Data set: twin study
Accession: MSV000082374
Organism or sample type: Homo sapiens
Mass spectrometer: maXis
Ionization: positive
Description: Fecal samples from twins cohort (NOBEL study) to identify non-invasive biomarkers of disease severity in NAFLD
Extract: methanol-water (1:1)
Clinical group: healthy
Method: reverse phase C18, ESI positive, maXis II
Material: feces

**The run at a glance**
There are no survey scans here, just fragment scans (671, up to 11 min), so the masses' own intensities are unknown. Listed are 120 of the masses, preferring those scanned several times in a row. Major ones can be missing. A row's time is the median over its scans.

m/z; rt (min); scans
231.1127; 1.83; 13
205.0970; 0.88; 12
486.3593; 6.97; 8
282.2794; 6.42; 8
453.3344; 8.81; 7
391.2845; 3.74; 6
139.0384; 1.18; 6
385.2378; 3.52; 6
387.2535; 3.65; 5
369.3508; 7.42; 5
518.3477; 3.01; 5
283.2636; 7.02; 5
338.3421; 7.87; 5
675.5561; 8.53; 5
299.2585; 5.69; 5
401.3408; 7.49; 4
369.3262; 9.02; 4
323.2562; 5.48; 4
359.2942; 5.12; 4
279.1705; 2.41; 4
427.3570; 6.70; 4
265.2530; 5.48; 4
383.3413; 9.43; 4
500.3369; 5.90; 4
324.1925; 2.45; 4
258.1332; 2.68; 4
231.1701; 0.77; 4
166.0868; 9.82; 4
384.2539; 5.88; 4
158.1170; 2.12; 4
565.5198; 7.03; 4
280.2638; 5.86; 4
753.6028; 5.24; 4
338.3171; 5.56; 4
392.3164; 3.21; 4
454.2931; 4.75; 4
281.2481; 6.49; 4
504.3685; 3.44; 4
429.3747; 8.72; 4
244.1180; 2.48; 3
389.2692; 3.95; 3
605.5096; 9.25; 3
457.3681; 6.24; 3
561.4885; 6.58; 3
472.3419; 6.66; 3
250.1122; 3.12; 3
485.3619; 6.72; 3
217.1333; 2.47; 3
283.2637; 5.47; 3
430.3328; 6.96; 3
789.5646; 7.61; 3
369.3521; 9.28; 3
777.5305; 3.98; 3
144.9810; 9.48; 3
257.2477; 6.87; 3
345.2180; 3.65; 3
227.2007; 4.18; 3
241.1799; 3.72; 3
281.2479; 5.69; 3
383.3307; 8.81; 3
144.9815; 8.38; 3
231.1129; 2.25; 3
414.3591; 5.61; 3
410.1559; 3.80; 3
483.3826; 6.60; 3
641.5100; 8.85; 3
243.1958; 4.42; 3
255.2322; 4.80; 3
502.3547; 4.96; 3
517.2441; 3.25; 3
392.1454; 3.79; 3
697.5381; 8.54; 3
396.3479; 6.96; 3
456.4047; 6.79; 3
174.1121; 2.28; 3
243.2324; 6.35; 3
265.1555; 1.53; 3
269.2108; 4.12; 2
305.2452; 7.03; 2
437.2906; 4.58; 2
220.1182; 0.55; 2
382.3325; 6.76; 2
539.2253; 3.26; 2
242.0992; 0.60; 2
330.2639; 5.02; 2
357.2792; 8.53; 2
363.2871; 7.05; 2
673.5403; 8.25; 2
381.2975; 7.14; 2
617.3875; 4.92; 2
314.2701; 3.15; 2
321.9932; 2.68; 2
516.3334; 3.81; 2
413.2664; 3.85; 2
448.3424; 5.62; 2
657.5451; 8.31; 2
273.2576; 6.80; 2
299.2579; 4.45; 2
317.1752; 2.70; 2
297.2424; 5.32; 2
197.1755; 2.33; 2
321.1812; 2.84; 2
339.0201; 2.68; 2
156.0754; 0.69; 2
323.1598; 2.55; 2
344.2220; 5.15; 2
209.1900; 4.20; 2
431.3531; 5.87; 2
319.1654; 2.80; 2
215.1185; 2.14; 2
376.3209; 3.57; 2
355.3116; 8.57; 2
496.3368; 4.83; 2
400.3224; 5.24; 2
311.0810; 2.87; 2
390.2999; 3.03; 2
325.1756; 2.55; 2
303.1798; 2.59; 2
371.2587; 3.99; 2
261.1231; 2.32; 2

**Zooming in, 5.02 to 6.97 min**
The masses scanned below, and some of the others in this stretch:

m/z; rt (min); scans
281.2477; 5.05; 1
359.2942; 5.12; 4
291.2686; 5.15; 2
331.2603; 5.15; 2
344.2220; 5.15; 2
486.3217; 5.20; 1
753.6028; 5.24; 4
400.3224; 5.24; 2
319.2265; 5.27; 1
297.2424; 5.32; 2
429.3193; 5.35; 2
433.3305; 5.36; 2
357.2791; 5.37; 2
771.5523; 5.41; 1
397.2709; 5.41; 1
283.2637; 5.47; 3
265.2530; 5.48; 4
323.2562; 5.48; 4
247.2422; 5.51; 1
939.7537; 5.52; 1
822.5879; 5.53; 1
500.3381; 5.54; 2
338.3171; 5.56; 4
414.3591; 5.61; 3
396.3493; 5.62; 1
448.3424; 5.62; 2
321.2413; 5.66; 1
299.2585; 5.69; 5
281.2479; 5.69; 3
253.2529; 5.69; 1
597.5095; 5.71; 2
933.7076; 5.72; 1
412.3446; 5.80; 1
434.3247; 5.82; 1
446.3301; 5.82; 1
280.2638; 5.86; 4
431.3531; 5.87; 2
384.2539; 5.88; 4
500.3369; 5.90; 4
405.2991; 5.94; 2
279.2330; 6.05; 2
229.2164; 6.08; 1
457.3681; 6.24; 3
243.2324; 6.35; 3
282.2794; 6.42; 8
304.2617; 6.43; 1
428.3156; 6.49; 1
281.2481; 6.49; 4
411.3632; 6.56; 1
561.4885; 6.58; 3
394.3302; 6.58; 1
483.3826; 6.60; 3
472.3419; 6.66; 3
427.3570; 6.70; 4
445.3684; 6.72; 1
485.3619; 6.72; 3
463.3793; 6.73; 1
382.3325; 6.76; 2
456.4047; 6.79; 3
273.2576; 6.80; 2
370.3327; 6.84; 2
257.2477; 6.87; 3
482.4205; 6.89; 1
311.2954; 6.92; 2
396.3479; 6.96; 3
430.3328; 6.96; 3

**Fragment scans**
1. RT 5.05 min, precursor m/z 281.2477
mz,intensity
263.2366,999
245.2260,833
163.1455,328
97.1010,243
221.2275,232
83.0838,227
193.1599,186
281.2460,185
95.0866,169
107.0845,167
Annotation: Composition C18H33O2+; not identified further.

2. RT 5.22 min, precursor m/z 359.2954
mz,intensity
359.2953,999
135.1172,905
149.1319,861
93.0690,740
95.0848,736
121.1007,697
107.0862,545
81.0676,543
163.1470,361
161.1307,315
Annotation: Peaks explained: 149.1319 C11H17+, 135.1172 C10H15+, 95.0848 C7H11+, 93.0690 C7H9+. Composition C24H39O2+; not identified further.

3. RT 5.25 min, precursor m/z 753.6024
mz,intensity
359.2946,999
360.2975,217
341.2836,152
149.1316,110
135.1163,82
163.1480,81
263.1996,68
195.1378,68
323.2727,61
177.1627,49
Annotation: Composition C48H81O6+; not identified further.

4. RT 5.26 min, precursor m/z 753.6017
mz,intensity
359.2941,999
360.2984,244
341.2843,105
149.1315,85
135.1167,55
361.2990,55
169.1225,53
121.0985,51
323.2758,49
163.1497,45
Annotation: Composition C48H81O6+; not identified further. Class: Steroids and steroid derivatives.

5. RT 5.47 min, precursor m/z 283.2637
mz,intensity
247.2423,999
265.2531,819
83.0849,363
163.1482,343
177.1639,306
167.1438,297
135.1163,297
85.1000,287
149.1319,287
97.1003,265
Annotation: Assigned ions: 265.2531 C18H33O+, 247.2423 C18H31+. Composition C18H35O2+; not identified further.

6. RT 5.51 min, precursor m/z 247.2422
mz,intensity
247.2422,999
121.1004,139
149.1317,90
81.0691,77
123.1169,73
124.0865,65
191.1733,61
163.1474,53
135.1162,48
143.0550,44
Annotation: Fragments: 149.1317 C11H17+, 121.1004 C9H13+. Composition C18H31+; not identified further.

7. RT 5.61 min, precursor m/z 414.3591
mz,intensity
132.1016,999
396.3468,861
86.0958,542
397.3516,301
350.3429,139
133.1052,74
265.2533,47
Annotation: Assigned product ions: 396.3468 C24H46NO3+, 132.1016 C6H14NO2+. Composition C24H48NO4+; not identified further.

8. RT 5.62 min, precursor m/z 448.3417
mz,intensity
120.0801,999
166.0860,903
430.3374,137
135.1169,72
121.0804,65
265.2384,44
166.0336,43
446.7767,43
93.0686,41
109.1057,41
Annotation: Composition C27H46NO4+; not identified further. Class: Carboxylic acids and derivatives. This scan alone may not settle the call.

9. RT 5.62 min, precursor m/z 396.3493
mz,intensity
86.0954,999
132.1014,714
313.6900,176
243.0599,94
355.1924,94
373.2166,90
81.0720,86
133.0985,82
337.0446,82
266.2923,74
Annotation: Tentative composition C24H46NO3+. This scan alone may not settle the call.

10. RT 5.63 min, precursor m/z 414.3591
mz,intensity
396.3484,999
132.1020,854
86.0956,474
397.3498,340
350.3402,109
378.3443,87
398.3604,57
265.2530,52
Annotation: Losses from the precursor: H2O to 396.3484. Fragment formulas: 350.3402 C23H44NO+, 265.2530 C18H33O+, 132.1020 C6H14NO2+, 86.0956 C5H12N+. Composition C24H48NO4+; not identified further. Class: Carboxylic acids and derivatives.

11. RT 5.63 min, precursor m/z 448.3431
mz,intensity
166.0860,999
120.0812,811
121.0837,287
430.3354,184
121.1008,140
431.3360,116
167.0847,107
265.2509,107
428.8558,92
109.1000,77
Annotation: Peaks explained: 265.2509 C18H33O+, 167.0847 C13H11+, 166.0860 C9H12NO2+, 121.1008 C9H13+, 120.0812 C8H10N+, 109.1000 C8H13+. Composition C27H46NO4+; not identified further.

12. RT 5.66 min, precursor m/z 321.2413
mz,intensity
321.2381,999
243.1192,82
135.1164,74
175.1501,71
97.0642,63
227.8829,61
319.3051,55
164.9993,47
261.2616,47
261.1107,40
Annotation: Tentative composition C18H34NaO3+. This scan alone may not settle the call.

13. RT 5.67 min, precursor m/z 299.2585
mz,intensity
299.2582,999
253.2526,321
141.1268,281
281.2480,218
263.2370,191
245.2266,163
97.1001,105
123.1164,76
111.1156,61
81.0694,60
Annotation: Assigned ions: 281.2480 C18H33O2+, 253.2526 C17H33O+, 141.1268 C9H17O+. Composition C18H35O3+; not identified further.

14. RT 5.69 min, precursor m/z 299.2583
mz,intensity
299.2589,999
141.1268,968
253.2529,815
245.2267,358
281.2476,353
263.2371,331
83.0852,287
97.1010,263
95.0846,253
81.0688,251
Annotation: Composition C18H35O3+; not identified further.

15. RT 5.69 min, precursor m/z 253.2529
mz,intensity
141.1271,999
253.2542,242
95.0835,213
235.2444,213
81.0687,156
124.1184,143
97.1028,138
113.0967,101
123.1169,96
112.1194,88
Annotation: Likely formula C17H32O ([M+H]+, ion C17H33O+). This scan alone may not settle the call.

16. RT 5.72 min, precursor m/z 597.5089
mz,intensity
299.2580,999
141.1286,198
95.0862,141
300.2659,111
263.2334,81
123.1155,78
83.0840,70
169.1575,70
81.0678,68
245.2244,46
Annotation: Tentative composition C36H69O6+. This scan alone may not settle the call.

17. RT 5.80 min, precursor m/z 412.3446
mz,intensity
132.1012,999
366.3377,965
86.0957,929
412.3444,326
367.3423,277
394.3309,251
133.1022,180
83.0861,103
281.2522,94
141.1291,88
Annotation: Losses from the precursor: CH2O2 to 366.3377. Low-mass fragments fit 86.0957 C5H12N+. Possible markers: 86.0957 (leucine or isoleucine immonium). No formula scored well. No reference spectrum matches.

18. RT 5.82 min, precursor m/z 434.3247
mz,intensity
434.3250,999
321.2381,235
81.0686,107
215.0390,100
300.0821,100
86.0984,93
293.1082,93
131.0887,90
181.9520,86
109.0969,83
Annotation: Composition C24H45NNaO4+; not identified further. Another ion of the same compound would help confirm this.

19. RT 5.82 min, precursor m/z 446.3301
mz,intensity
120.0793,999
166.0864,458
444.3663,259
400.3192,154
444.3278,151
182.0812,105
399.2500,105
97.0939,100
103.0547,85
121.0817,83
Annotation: Low-mass fragments fit 166.0864 C9H12NO2+, 103.0547 C8H7+. No formula scored well. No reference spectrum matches.

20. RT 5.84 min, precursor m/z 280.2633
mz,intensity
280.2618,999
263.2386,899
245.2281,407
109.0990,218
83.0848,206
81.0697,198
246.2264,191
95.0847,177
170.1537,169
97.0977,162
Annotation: Composition C18H34NO+; not identified further.

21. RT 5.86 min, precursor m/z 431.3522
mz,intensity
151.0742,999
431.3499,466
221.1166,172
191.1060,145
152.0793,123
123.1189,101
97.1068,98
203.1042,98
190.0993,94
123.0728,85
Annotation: Composition C28H47O3+; not identified further.

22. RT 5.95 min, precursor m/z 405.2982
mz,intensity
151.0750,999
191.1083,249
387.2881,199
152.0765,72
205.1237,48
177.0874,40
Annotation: Losses from the precursor: H2O to 387.2881. Composition C25H41O4+; not identified further. This scan alone may not settle the call.
Ranked candidates for C25H40O4 [M+H]+:
  11'-Carboxy-gamma-chromanol, Cc1c(O)cc2c(c1C)OC(C)(CCCC(C)CCCC(C)CCC(=O)O)CC2 0.13
  methyl 2,4-dimethoxy-6-pentadec-8-enylbenzoate, CCCCCCC=CCCCCCCCc1cc(OC)cc(OC)c1C(=O)OC 0.05
  not listed 0.82

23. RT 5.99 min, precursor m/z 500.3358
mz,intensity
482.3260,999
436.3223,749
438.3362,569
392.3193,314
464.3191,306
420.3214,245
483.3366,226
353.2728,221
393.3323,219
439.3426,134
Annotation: Tentative composition C30H46NO5+. This scan alone may not settle the call.

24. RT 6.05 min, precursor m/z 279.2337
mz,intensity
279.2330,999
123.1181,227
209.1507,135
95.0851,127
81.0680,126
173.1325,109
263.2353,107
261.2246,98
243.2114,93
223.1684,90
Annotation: Losses from the precursor: 2 H2O to 243.2114. No formula scored well. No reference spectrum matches.

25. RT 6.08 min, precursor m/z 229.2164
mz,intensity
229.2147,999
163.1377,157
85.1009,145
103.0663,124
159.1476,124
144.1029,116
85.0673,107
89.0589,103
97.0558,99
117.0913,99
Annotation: Fragment formulas: 117.0913 C6H13O2+, 85.1009 C6H13+. Likely formula C14H28O2 ([M+H]+, ion C14H29O2+).

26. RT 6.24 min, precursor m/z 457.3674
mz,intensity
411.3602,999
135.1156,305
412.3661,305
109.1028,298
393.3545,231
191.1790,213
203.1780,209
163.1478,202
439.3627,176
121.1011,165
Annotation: Losses from the precursor: CH2O2 to 411.3602. Fragments: 411.3602 C29H47O+, 135.1156 C10H15+. Composition C30H49O3+; not identified further.

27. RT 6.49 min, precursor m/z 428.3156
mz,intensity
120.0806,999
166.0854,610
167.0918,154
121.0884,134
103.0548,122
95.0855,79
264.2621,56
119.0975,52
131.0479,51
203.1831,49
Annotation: Tentatively the lipid FA 18:2 amide of phenylalanine (C27H41NO3, [M+H]+). This scan alone may not settle the call.

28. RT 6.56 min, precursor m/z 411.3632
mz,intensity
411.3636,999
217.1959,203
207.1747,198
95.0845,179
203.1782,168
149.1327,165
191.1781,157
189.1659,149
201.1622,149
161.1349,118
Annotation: Low-mass fragments fit 149.1327 C11H17+, 95.0845 C7H11+. No formula scored well. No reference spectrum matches.

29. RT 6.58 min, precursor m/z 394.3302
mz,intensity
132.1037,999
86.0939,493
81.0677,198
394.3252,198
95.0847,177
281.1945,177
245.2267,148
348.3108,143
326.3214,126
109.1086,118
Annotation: Composition C24H44NO3+; not identified further. Some main peaks are unassigned, so the spectrum may be mixed.

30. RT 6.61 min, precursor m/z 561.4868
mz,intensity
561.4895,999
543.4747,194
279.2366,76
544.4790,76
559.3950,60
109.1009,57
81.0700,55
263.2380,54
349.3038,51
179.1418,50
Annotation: Losses from the precursor: H2O to 543.4747. Tentative composition C36H65O4+.

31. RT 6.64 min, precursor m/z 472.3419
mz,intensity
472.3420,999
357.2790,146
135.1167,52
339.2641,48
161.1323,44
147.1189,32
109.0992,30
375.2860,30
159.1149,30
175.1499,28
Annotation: Tentative composition C29H46NO4+.

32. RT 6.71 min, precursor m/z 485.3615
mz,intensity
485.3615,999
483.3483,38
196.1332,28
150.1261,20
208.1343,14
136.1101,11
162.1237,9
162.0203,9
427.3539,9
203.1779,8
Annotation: Tentative composition C29H50NaO4+. This scan alone may not settle the call.

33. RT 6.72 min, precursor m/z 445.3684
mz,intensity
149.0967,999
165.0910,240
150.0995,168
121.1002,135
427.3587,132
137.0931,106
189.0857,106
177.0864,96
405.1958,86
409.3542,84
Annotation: Fragment formulas: 165.0910 C10H13O2+, 121.1002 C9H13+. Tentative composition C29H49O3+.

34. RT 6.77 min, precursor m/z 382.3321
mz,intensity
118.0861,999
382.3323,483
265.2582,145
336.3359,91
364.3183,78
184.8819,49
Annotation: Tentatively the lipid FA 18:1 amide of valine (C23H43NO3, [M+H]+).

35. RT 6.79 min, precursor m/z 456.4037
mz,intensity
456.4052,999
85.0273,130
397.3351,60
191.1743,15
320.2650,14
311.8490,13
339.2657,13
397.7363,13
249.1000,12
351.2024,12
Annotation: Tentative composition C27H54NO4+.

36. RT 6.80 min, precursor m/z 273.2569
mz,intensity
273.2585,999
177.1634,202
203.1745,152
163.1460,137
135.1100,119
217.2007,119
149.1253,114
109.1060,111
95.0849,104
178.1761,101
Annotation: Assigned product ions: 177.1634 C13H21+, 95.0849 C7H11+. Tentative composition C20H33+.

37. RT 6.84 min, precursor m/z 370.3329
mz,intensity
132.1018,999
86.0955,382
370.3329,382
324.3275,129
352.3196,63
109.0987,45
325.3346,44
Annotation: Losses from the precursor: CH2O2 to 324.3275. Composition C22H44NO3+; not identified further. This scan alone may not settle the call.

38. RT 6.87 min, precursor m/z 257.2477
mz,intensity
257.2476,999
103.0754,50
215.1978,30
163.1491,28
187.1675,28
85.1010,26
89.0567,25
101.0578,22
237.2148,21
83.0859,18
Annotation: Tentative composition C16H33O2+.

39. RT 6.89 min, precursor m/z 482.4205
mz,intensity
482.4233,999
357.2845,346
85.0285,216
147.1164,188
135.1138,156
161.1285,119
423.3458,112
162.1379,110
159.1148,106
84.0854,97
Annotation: Peaks explained: 423.3458 C26H47O4+, 147.1164 C11H15+, 85.0285 C4H5O2+. Level 3: CAR 22:1 | C29H55NO4 | [M+H]+.

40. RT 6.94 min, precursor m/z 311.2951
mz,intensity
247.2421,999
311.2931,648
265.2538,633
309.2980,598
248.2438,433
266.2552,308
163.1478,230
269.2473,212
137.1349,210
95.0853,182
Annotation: Losses from the precursor: C3H6 to 269.2473, C2H6O to 265.2538. Peaks explained: 269.2473 C17H33O2+, 247.2421 C18H31+, 163.1478 C12H19+, 95.0853 C7H11+. Likely formula C20H38O2 ([M+H]+, ion C20H39O2+).

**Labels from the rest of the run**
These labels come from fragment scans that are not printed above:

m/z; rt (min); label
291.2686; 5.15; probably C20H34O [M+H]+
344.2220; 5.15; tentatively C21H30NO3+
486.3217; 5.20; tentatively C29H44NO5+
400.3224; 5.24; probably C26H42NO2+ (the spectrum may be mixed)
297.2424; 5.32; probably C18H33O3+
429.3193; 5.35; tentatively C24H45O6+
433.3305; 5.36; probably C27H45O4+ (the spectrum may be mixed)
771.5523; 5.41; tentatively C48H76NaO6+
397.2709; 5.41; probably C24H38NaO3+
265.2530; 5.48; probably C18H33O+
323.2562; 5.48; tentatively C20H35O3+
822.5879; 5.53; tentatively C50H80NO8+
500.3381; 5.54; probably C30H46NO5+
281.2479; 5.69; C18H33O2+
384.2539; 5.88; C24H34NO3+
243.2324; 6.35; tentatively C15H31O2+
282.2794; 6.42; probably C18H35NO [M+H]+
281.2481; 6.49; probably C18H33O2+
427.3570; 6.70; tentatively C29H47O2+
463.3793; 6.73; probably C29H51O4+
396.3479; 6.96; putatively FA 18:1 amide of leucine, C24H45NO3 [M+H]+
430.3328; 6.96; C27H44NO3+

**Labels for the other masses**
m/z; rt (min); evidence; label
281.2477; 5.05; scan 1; C18H33O2+
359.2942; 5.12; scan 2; C24H39O2+
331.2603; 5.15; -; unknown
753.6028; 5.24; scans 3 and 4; C48H81O6+
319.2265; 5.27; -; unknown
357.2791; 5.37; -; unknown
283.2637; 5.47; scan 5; C18H35O2+
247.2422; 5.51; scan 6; C18H31+
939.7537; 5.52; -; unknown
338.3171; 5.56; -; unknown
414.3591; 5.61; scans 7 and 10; C24H48NO4+
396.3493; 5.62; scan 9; tentatively C24H46NO3+
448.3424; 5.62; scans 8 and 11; probably C27H46NO4+
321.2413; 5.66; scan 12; tentatively C18H34NaO3+
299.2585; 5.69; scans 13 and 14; C18H35O3+
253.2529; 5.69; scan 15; probably C17H32O [M+H]+
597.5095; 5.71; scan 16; tentatively C36H69O6+
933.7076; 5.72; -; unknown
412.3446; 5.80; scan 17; unknown
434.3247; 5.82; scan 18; probably C24H45NNaO4+
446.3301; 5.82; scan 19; unknown
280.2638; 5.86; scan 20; probably C18H34NO+
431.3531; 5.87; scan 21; C28H47O3+
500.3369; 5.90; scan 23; tentatively C30H46NO5+
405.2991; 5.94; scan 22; probably C25H41O4+
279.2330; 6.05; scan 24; unknown
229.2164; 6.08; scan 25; probably C14H28O2 [M+H]+
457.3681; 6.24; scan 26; probably C30H49O3+
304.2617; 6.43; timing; probably [M+Na]+ of the molecule that gives 282.2794 (C18H35NO)
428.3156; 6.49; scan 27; tentatively FA 18:2 amide of phenylalanine, C27H41NO3 [M+H]+
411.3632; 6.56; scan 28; unknown
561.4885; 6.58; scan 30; tentatively C36H65O4+
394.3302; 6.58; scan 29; probably C24H44NO3+ (the spectrum may be mixed)
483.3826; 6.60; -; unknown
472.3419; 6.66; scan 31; tentatively C29H46NO4+
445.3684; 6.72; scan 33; tentatively C29H49O3+
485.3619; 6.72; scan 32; tentatively C29H50NaO4+
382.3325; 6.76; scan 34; tentatively FA 18:1 amide of valine, C23H43NO3 [M+H]+
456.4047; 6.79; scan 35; tentatively C27H54NO4+
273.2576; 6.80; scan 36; tentatively C20H33+
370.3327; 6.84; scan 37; probably C22H44NO3+
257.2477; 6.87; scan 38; tentatively C16H33O2+
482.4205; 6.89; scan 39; CAR 22:1, C29H55NO4 [M+H]+
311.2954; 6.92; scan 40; probably C20H38O2 [M+H]+

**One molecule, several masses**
- At 6.42 min, 2 masses probably come from one molecule, C18H35NO: 282.2794 [M+H]+ and 304.2617 [M+Na]+.